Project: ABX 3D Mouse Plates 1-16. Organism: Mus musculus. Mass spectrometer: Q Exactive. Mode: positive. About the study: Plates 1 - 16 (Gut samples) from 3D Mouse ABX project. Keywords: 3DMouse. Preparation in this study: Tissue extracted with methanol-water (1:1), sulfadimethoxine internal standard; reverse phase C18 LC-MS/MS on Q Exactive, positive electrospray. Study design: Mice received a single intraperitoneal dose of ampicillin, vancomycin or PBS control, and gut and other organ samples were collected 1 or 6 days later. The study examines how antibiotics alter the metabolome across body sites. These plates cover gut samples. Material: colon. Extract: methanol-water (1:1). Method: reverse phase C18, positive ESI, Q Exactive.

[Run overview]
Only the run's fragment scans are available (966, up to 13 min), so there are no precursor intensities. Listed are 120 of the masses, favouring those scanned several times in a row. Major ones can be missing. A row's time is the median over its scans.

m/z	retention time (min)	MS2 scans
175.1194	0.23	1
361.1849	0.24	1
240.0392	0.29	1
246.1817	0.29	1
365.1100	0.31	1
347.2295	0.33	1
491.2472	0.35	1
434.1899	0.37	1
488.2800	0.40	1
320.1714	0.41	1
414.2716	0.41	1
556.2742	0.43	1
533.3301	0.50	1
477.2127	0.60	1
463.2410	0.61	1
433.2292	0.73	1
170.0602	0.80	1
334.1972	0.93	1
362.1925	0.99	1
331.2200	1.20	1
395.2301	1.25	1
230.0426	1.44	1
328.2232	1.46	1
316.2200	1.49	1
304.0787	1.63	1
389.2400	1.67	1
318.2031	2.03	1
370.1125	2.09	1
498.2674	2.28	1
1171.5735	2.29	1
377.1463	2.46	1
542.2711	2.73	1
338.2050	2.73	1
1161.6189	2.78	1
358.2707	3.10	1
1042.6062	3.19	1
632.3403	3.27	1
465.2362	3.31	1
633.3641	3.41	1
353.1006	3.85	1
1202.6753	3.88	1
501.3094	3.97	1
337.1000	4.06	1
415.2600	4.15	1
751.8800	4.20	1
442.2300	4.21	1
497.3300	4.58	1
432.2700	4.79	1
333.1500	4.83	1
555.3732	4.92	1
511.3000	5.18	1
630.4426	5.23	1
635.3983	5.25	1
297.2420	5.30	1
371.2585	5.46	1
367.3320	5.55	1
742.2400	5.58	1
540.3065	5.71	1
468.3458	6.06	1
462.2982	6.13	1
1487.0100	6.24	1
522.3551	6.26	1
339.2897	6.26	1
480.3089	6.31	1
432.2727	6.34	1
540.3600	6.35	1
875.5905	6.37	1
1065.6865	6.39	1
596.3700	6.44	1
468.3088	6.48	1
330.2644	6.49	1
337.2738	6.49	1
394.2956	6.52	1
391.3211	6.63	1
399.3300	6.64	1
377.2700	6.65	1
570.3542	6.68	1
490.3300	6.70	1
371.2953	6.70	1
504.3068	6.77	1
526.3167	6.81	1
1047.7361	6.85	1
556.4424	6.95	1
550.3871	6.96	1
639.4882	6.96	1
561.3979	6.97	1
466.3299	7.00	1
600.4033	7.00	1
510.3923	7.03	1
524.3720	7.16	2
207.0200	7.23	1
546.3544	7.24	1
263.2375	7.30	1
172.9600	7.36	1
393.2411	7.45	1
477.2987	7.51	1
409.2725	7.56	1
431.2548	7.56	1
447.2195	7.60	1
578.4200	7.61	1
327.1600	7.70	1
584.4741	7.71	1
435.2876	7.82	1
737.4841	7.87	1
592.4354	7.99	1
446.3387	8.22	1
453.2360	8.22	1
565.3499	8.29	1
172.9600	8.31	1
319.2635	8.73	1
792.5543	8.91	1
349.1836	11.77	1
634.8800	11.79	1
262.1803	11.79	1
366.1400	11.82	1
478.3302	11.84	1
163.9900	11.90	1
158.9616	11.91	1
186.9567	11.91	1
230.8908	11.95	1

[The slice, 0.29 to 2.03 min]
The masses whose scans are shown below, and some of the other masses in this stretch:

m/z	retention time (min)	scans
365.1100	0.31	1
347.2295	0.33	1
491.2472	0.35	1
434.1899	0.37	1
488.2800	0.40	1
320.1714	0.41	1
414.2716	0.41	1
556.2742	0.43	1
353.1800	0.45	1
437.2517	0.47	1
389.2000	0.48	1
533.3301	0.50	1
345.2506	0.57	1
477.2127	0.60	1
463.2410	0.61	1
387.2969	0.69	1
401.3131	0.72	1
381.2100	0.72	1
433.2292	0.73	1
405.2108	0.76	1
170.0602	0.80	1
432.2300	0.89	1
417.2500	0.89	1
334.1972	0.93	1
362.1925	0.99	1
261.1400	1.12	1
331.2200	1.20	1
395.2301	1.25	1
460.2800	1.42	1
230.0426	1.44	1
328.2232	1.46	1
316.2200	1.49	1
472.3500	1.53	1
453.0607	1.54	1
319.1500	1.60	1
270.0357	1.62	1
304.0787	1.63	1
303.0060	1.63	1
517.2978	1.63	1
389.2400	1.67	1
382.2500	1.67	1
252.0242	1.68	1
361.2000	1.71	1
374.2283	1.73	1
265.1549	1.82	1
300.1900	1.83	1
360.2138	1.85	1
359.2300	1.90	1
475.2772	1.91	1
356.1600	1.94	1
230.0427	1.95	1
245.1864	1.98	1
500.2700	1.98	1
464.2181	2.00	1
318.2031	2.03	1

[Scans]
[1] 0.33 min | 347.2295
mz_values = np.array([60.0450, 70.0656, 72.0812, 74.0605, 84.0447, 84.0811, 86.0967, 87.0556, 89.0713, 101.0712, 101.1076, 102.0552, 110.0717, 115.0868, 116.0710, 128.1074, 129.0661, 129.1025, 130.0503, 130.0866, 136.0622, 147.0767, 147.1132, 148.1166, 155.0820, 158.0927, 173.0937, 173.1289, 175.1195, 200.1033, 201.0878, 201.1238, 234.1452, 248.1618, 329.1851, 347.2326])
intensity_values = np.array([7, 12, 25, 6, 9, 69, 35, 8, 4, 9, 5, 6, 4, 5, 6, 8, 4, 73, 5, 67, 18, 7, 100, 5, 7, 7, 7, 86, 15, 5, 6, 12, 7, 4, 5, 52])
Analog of isoleucyl-lysine (CCC(C)C(N)C(=O)NC(CCCCN)C(=O)O); mass difference +87.0320, +C3H5NO2. Formula C15H30N4O5, [M+H]+. Treat the relationship as a lead only.
Assigned peaks:
m/z 347.2326 C15H31N4O5+ precursor
m/z 234.1452 C9H20N3O4+
m/z 175.1195 C6H15N4O2+
m/z 173.1289 C8H17N2O2+
m/z 147.1132 C6H15N2O2+
m/z 130.0866 C6H12NO2+
m/z 130.0503 C5H8NO3+
m/z 129.1025 C6H13N2O+
m/z 129.0661 C5H9N2O2+
m/z 102.0552 C4H8NO2+
m/z 101.1076 C5H13N2+
m/z 101.0712 C4H9N2O+
m/z 86.0967 C5H12N+
m/z 84.0811 C5H10N+
m/z 84.0447 C4H6NO+
m/z 74.0605 C3H8NO+
m/z 72.0812 C4H10N+
m/z 70.0656 C4H8N+

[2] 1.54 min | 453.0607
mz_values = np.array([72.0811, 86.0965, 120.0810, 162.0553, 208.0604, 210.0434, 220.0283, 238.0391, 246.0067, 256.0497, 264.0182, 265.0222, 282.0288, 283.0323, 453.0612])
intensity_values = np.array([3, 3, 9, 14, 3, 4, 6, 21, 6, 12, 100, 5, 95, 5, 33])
Candidate ion formulas, none certain: C18H17N2O10S+ 0.84. Top candidate: [M+H]+ of C18H16N2O10S. Assuming C18H17N2O10S+: peaks explained: 282.0288 C8H12NO8S+, 264.0182 C8H10NO7S+, 246.0067 C8H8NO6S+, 220.0283 C7H10NO5S+, 162.0553 C9H8NO2+, 120.0810 C8H10N+.

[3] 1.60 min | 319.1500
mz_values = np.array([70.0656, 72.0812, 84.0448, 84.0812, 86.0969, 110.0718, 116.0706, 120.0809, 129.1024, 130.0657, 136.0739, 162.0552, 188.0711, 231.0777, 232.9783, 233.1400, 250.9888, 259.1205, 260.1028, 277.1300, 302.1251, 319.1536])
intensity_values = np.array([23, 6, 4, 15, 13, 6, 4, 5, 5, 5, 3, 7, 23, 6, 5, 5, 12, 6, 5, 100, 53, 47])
Losses from the precursor: NH3 to 302.1251. By mass alone: 129.1024 C6H13N2O+, 120.0809 C8H10N+, 110.0718 C5H8N3+, 86.0969 C5H12N+, 84.0812 C5H10N+, 72.0812 C4H10N+, 70.0656 C4H8N+. Possible markers: 84.0812 (lysine or pipecolate immonium), 70.0656 (proline immonium). Candidate ion formulas, none certain: C14H27N2O2S2+ 0.09.

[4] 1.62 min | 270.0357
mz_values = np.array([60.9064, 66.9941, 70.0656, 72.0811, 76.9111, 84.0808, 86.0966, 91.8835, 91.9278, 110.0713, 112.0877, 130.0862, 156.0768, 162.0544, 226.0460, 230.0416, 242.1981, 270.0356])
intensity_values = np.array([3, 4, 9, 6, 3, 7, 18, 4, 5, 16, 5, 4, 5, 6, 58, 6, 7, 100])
Losses from the precursor: CO2 to 226.0460. By mass alone: 130.0862 C6H12NO2+, 86.0966 C5H12N+, 84.0808 C5H10N+, 72.0811 C4H10N+. Possible markers: 86.0966 (leucine or isoleucine immonium). Candidate ion formulas, none certain: C12H13ClNO2S+ 0.13.

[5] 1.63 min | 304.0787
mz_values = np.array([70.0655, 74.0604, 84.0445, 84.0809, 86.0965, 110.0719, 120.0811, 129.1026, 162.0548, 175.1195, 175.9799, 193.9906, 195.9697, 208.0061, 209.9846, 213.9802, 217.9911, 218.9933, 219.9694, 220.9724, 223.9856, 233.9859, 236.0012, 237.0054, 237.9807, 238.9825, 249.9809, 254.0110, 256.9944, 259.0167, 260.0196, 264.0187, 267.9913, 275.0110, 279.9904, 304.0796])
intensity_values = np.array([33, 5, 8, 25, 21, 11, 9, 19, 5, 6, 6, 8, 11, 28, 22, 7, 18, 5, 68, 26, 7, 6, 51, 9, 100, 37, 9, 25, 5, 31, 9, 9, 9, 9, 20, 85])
By mass alone: 120.0811 C8H10N+, 110.0719 C5H8N3+, 86.0965 C5H12N+, 84.0809 C5H10N+, 84.0445 C4H6NO+, 74.0604 C3H8NO+, 70.0655 C4H8N+. Possible markers: 86.0965 (leucine or isoleucine immonium), 84.0809 (lysine or pipecolate immonium), 70.0655 (proline immonium).

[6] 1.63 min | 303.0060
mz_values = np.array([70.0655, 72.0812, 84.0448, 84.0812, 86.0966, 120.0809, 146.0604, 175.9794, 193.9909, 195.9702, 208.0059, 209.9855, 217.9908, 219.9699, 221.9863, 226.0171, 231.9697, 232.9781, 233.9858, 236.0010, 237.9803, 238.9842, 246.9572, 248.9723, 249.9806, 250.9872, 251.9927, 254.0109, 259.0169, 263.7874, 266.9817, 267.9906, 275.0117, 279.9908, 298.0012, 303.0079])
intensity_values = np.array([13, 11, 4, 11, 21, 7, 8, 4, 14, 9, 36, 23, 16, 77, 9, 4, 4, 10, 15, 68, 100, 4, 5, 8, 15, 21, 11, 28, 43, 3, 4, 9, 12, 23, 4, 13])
Reads as iron adduct ion (FeC12H11N2O4+). Confidence 0.75.

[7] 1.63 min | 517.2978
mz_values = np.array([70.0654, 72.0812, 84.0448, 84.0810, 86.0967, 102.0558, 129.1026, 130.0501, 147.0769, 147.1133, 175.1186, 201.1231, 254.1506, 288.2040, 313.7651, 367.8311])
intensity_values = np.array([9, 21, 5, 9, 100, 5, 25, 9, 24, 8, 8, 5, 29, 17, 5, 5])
Tentative composition C22H41N6O8+. Confidence 0.73. Class: Carboxylic acids and derivatives.
Assigned peaks:
m/z 288.2040 C12H26N5O3+
m/z 254.1506 C12H20N3O3+
m/z 201.1231 C9H17N2O3+
m/z 175.1186 C6H15N4O2+
m/z 147.1133 C6H15N2O2+
m/z 147.0769 C5H11N2O3+
m/z 130.0501 C5H8NO3+
m/z 129.1026 C6H13N2O+
m/z 102.0558 C4H8NO2+
m/z 86.0967 C5H12N+
m/z 84.0810 C5H10N+
m/z 84.0448 C4H6NO+
m/z 72.0812 C4H10N+
m/z 70.0654 C4H8N+

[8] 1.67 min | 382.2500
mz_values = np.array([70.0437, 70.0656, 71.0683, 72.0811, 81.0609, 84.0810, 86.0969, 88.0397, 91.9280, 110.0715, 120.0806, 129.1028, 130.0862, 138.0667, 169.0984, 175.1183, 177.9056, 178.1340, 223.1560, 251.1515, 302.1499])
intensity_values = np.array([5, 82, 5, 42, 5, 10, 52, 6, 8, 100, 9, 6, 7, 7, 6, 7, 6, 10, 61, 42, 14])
By mass alone: 138.0667 C6H8N3O+, 129.1028 C6H13N2O+, 120.0806 C8H10N+, 110.0715 C5H8N3+, 88.0397 C3H6NO2+, 86.0969 C5H12N+, 84.0810 C5H10N+, 72.0811 C4H10N+, 70.0656 C4H8N+. Possible markers: 110.0715 (histidine immonium), 86.0969 (leucine or isoleucine immonium), 70.0656 (proline immonium).

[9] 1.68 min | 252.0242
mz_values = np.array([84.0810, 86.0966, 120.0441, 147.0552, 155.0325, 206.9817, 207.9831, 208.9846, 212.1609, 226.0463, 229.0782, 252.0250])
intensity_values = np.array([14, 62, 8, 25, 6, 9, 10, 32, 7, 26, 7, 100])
No annotation.

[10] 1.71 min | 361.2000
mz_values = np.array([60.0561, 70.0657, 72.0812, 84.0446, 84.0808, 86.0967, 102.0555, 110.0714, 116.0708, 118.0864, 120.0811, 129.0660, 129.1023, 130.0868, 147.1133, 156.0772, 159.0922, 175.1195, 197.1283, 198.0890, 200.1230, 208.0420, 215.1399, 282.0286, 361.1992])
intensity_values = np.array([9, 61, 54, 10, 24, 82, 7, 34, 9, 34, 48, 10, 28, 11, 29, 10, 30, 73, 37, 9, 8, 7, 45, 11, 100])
Tentatively tryptophylarginine, NC(N)=NCCCC(NC(=O)C(N)Cc1c[nH]c2ccccc12)C(=O)O or a related isomer (C17H24N6O3, [M+H]+). Confidence 0.51. Class: Carboxylic acids and derivatives.
Ranked candidates for C17H24N6O3 [M+H]+:
tryptophylarginine, NC(N)=NCCCC(NC(=O)C(N)Cc1c[nH]c2ccccc12)C(=O)O (0.39)
N=C(N)NCCCC(N)C(=O)NC(Cc1c[nH]c2ccccc12)C(=O)O (0.03)
something else (0.58)
Assigned peaks:
m/z 361.1992 C17H25N6O3+ precursor
m/z 215.1399 C10H19N2O3+
m/z 197.1283 C10H17N2O2+
m/z 175.1195 C6H15N4O2+
m/z 159.0922 C10H11N2+
m/z 156.0772 C6H10N3O2+
m/z 147.1133 C6H15N2O2+
m/z 130.0868 C6H12NO2+
m/z 129.1023 C6H13N2O+
m/z 129.0660 C5H9N2O2+
m/z 120.0811 C8H10N+
m/z 118.0864 C5H12NO2+
m/z 116.0708 C5H10NO2+
m/z 110.0714 C5H8N3+
m/z 102.0555 C4H8NO2+
m/z 86.0967 C5H12N+
m/z 84.0808 C5H10N+
m/z 84.0446 C4H6NO+
m/z 72.0812 C4H10N+
m/z 70.0657 C4H8N+

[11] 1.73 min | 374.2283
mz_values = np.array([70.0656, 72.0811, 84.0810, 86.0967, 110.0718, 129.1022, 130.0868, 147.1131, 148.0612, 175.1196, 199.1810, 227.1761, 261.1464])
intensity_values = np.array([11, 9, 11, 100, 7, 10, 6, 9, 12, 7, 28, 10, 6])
Tentatively Ile-Ile-Glu, CCC(C)C(N)C(=O)NC(C(=O)NC(CCC(=O)O)C(=O)O)C(C)CC or a related isomer (C17H31N3O6, [M+H]+). Confidence 0.51.
Ranked candidates for C17H31N3O6 [M+H]+:
Ile-Ile-Glu, CCC(C)C(N)C(=O)NC(C(=O)NC(CCC(=O)O)C(=O)O)C(C)CC (0.16)
Leu-Leu-Glu, CC(C)CC(N)C(=O)NC(CC(C)C)C(=O)NC(CCC(=O)O)C(=O)O (0.10)
Ile-Leu-Glu, CCC(C)C(N)C(=O)NC(CC(C)C)C(=O)NC(CCC(=O)O)C(=O)O (0.07)
Leu-Ile-Glu, CCC(C)C(NC(=O)C(N)CC(C)C)C(=O)NC(CCC(=O)O)C(=O)O (0.05)
something else (0.62)
Assigned peaks:
m/z 227.1761 C12H23N2O2+
m/z 199.1810 C11H23N2O+
m/z 148.0612 C5H10NO4+
m/z 147.1131 C6H15N2O2+
m/z 130.0868 C6H12NO2+
m/z 129.1022 C6H13N2O+
m/z 110.0718 C5H8N3+
m/z 86.0967 C5H12N+
m/z 84.0810 C5H10N+
m/z 72.0811 C4H10N+
m/z 70.0656 C4H8N+

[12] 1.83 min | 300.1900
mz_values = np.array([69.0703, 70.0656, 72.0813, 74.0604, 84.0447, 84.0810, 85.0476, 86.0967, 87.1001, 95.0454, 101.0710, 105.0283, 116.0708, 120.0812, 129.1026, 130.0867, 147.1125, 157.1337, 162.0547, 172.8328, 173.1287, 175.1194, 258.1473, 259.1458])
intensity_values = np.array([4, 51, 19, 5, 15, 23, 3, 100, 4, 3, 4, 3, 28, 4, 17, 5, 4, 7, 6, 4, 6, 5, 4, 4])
By mass alone: 173.1287 C8H17N2O2+, 157.1337 C8H17N2O+, 130.0867 C6H12NO2+, 129.1026 C6H13N2O+, 116.0708 C5H10NO2+, 86.0967 C5H12N+, 84.0810 C5H10N+, 84.0447 C4H6NO+, 74.0604 C3H8NO+, 72.0813 C4H10N+, 70.0656 C4H8N+. Possible markers: 86.0967 (leucine or isoleucine immonium), 84.0810 (lysine or pipecolate immonium), 70.0656 (proline immonium).

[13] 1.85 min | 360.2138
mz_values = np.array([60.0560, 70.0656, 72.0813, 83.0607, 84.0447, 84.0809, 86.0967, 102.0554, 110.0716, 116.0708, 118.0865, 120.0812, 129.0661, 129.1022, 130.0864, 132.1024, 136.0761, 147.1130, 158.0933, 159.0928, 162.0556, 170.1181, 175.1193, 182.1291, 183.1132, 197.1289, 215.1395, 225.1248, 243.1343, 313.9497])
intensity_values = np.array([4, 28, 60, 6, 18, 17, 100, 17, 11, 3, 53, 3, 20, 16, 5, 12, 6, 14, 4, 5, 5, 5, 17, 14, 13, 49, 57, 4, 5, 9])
Tentatively Glu-Ile-Val, CCC(C)C(NC(=O)C(N)CCC(=O)O)C(=O)NC(C(=O)O)C(C)C or a related isomer (C16H29N3O6, [M+H]+). Confidence 0.51.
Ranked candidates for C16H29N3O6 [M+H]+:
Glu-Ile-Val, CCC(C)C(NC(=O)C(N)CCC(=O)O)C(=O)NC(C(=O)O)C(C)C (0.34)
Glu-Leu-Val, CC(C)CC(NC(=O)C(N)CCC(=O)O)C(=O)NC(C(=O)O)C(C)C (0.09)
something else (0.57)
Assigned peaks:
m/z 243.1343 C11H19N2O4+
m/z 215.1395 C10H19N2O3+
m/z 197.1289 C10H17N2O2+
m/z 183.1132 C9H15N2O2+
m/z 182.1291 C9H16N3O+
m/z 170.1181 C9H16NO2+
m/z 162.0556 C9H8NO2+
m/z 159.0928 C10H11N2+
m/z 158.0933 C6H12N3O2+
m/z 147.1130 C6H15N2O2+
m/z 136.0761 C8H10NO+
m/z 132.1024 C6H14NO2+
m/z 130.0864 C6H12NO2+
m/z 129.1022 C6H13N2O+
m/z 129.0661 C5H9N2O2+
m/z 118.0865 C5H12NO2+
m/z 110.0716 C5H8N3+
m/z 102.0554 C4H8NO2+
m/z 86.0967 C5H12N+
m/z 84.0809 C5H10N+
m/z 84.0447 C4H6NO+
m/z 83.0607 C4H7N2+
m/z 72.0813 C4H10N+
m/z 70.0656 C4H8N+

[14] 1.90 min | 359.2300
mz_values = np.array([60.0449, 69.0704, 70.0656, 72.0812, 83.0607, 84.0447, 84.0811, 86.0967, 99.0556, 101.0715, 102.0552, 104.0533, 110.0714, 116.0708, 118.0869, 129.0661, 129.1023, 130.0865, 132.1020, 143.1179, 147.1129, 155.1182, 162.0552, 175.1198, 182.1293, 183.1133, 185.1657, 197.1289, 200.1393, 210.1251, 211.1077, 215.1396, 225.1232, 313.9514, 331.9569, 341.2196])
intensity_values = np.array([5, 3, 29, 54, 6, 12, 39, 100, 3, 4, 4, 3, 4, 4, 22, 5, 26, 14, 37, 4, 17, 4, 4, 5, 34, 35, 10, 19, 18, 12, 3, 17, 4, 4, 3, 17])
Tentatively Gln-Val-Leu, CC(C)CC(NC(=O)C(NC(=O)C(N)CCC(N)=O)C(C)C)C(=O)O or a related isomer (C16H30N4O5, [M+H]+). Confidence 0.51.
Ranked candidates for C16H30N4O5 [M+H]+:
Gln-Val-Leu, CC(C)CC(NC(=O)C(NC(=O)C(N)CCC(N)=O)C(C)C)C(=O)O (0.17)
Gln-Val-Ile, CCC(C)C(NC(=O)C(NC(=O)C(N)CCC(N)=O)C(C)C)C(=O)O (0.10)
Gln-Leu-Val, CC(C)CC(NC(=O)C(N)CCC(N)=O)C(=O)NC(C(=O)O)C(C)C (0.05)
something else (0.68)
Assigned peaks:
m/z 341.2196 C16H29N4O4+ loss of H2O
m/z 215.1396 C10H19N2O3+
m/z 210.1251 C10H16N3O2+
m/z 200.1393 C9H18N3O2+
m/z 197.1289 C10H17N2O2+
m/z 185.1657 C10H21N2O+
m/z 183.1133 C9H15N2O2+
m/z 182.1293 C9H16N3O+
m/z 175.1198 C6H15N4O2+
m/z 162.0552 C9H8NO2+
m/z 147.1129 C6H15N2O2+
m/z 132.1020 C6H14NO2+
m/z 130.0865 C6H12NO2+
m/z 129.1023 C6H13N2O+
m/z 129.0661 C5H9N2O2+
m/z 118.0869 C5H12NO2+
m/z 86.0967 C5H12N+
m/z 84.0811 C5H10N+
m/z 84.0447 C4H6NO+
m/z 83.0607 C4H7N2+
m/z 72.0812 C4H10N+
m/z 70.0656 C4H8N+
m/z 60.0449 C2H6NO+

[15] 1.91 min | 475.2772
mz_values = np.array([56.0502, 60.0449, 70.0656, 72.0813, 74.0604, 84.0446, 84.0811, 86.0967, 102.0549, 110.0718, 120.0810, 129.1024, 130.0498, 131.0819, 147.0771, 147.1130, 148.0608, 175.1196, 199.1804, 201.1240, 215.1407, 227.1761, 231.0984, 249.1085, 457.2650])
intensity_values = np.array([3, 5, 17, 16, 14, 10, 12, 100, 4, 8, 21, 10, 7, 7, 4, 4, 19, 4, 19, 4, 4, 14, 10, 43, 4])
Ion C21H39N4O8+, likely [M+H]+ of C21H38N4O8; structure open. This scan alone may not settle the call. Confidence 0.85.
Ranked candidates for C21H38N4O8 [M+H]+:
CCC(C)C(N)C(=O)NC(CC(C)C)C(=O)NC(C(=O)NC(CCC(=O)O)C(=O)O)C(C)O (0.12)
CCC(C)C(N)C(=O)NC(C(=O)NC(C(=O)NC(CCC(=O)O)C(=O)O)C(C)O)C(C)CC (in silico) (0.06)
something else (0.82)
Assigned peaks:
m/z 249.1085 C9H17N2O6+
m/z 231.0984 C9H15N2O5+
m/z 227.1761 C12H23N2O2+
m/z 201.1240 C9H17N2O3+
m/z 199.1804 C11H23N2O+
m/z 175.1196 C6H15N4O2+
m/z 148.0608 C5H10NO4+
m/z 131.0819 C5H11N2O2+
m/z 130.0498 C5H8NO3+
m/z 129.1024 C6H13N2O+
m/z 120.0810 C8H10N+
m/z 110.0718 C5H8N3+
m/z 86.0967 C5H12N+
m/z 84.0811 C5H10N+
m/z 84.0446 C4H6NO+
m/z 74.0604 C3H8NO+
m/z 72.0813 C4H10N+
m/z 70.0656 C4H8N+
m/z 60.0449 C2H6NO+

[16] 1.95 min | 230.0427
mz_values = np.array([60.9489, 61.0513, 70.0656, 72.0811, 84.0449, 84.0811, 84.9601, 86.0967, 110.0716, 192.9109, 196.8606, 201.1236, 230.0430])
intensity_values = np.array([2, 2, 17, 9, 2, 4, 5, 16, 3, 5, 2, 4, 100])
Tentative composition C10H9NNaO4+. Another ion of the same compound would help confirm this.

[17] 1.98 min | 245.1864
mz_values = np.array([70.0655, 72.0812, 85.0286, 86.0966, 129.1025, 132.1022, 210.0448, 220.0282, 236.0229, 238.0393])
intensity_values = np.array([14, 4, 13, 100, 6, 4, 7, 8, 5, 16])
Tentatively Leucylleucine, CC(C)CC(N)C(=O)NC(CC(C)C)C(=O)O or a related isomer (C12H24N2O3, [M+H]+). Confidence 0.53. Class: Carboxylic acids and derivatives.
Assigned peaks:
m/z 132.1022 C6H14NO2+
m/z 129.1025 C6H13N2O+
m/z 86.0966 C5H12N+
m/z 85.0286 C4H5O2+
m/z 72.0812 C4H10N+
m/z 70.0655 C4H8N+

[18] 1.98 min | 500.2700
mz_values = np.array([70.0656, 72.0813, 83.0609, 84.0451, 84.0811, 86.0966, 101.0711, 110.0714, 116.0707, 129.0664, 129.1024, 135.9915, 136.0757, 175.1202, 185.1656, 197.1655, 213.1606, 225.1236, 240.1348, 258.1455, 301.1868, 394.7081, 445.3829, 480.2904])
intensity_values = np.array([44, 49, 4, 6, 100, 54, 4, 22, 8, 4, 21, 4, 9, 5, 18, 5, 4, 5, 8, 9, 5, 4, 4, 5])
Tentative composition C22H38N5O8+. The call may need more than this one scan. Confidence 0.62.
Assigned peaks:
m/z 301.1868 C13H25N4O4+
m/z 258.1455 C11H20N3O4+
m/z 240.1348 C11H18N3O3+
m/z 225.1236 C11H17N2O3+
m/z 213.1606 C11H21N2O2+
m/z 197.1655 C11H21N2O+
m/z 185.1656 C10H21N2O+
m/z 175.1202 C6H15N4O2+
m/z 136.0757 C8H10NO+
m/z 129.1024 C6H13N2O+
m/z 129.0664 C5H9N2O2+
m/z 116.0707 C5H10NO2+
m/z 110.0714 C5H8N3+
m/z 86.0966 C5H12N+
m/z 84.0811 C5H10N+
m/z 84.0451 C4H6NO+
m/z 72.0813 C4H10N+
m/z 70.0656 C4H8N+

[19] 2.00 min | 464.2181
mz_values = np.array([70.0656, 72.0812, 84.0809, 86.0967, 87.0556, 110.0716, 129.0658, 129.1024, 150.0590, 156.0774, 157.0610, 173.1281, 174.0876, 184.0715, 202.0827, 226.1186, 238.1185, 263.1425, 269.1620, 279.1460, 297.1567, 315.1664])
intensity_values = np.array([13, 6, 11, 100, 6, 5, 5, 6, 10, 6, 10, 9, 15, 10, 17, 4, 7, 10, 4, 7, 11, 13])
Ion C18H34N5O7S+, likely [M+H]+ of C18H33N5O7S; structure open. Confidence 0.85. Class: Polypeptides.
Ranked candidates for C18H33N5O7S [M+H]+:
CCC(C)C(NC(=O)C(CO)NC(=O)C(N)CC(N)=O)C(=O)NC(CCSC)C(=O)O (in silico) (0.10)
CSCCC(NC(=O)C(CC(C)C)NC(=O)C(CO)NC(=O)C(N)CC(N)=O)C(=O)O (in silico) (0.06)
something else (0.84)
Assigned peaks:
m/z 315.1664 C13H23N4O5+
m/z 297.1567 C13H21N4O4+
m/z 279.1460 C13H19N4O3+
m/z 269.1620 C12H21N4O3+
m/z 263.1425 C11H23N2O3S+
m/z 238.1185 C11H16N3O3+
m/z 202.0827 C7H12N3O4+
m/z 184.0715 C7H10N3O3+
m/z 174.0876 C6H12N3O3+
m/z 173.1281 C8H17N2O2+
m/z 157.0610 C6H9N2O3+
m/z 156.0774 C6H10N3O2+
m/z 150.0590 C5H12NO2S+
m/z 129.1024 C6H13N2O+
m/z 129.0658 C5H9N2O2+
m/z 110.0716 C5H8N3+
m/z 87.0556 C3H7N2O+
m/z 86.0967 C5H12N+
m/z 84.0809 C5H10N+
m/z 72.0812 C4H10N+
m/z 70.0656 C4H8N+

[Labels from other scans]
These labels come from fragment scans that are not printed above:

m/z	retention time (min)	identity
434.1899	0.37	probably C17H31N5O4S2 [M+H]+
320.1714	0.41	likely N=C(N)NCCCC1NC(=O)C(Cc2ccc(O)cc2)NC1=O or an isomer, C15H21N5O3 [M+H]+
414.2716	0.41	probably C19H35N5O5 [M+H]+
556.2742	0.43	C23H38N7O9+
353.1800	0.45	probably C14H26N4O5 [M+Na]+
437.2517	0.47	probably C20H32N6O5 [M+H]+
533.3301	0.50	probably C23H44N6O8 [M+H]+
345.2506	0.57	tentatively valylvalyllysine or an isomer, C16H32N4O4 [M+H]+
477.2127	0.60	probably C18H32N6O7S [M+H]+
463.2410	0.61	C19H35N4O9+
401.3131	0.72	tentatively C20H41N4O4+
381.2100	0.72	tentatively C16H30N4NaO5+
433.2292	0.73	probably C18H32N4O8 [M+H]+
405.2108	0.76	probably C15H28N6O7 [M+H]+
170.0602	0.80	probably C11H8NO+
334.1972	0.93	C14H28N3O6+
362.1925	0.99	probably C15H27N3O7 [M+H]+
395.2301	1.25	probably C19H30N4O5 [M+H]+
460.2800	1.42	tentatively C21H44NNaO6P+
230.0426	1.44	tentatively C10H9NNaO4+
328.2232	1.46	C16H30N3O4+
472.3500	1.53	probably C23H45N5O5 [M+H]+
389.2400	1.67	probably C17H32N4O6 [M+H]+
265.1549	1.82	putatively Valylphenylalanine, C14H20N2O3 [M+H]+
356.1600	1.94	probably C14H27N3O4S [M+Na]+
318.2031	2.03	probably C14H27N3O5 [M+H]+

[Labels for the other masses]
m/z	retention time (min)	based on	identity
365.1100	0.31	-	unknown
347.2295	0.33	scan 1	probably C15H30N4O5 [M+H]+
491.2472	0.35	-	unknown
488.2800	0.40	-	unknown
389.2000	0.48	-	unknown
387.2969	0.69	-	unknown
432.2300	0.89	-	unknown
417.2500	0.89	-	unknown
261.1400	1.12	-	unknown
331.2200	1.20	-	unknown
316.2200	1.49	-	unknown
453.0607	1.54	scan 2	unknown
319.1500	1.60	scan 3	unknown
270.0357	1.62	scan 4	unknown
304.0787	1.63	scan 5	unknown
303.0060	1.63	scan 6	probably an iron adduct ion
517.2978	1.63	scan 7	tentatively C22H41N6O8+
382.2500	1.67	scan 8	unknown
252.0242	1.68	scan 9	unknown
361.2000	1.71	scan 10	tentatively tryptophylarginine or an isomer, C17H24N6O3 [M+H]+
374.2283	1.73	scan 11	tentatively Ile-Ile-Glu or an isomer, C17H31N3O6 [M+H]+
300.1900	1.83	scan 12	unknown
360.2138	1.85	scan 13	tentatively Glu-Ile-Val or an isomer, C16H29N3O6 [M+H]+
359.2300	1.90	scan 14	tentatively Gln-Val-Leu or an isomer, C16H30N4O5 [M+H]+
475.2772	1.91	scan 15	probably C21H38N4O8 [M+H]+
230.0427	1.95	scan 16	tentatively C10H9NNaO4+
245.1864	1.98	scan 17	tentatively Leucylleucine or an isomer, C12H24N2O3 [M+H]+
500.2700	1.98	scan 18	tentatively C22H38N5O8+
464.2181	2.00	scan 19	probably C18H33N5O7S [M+H]+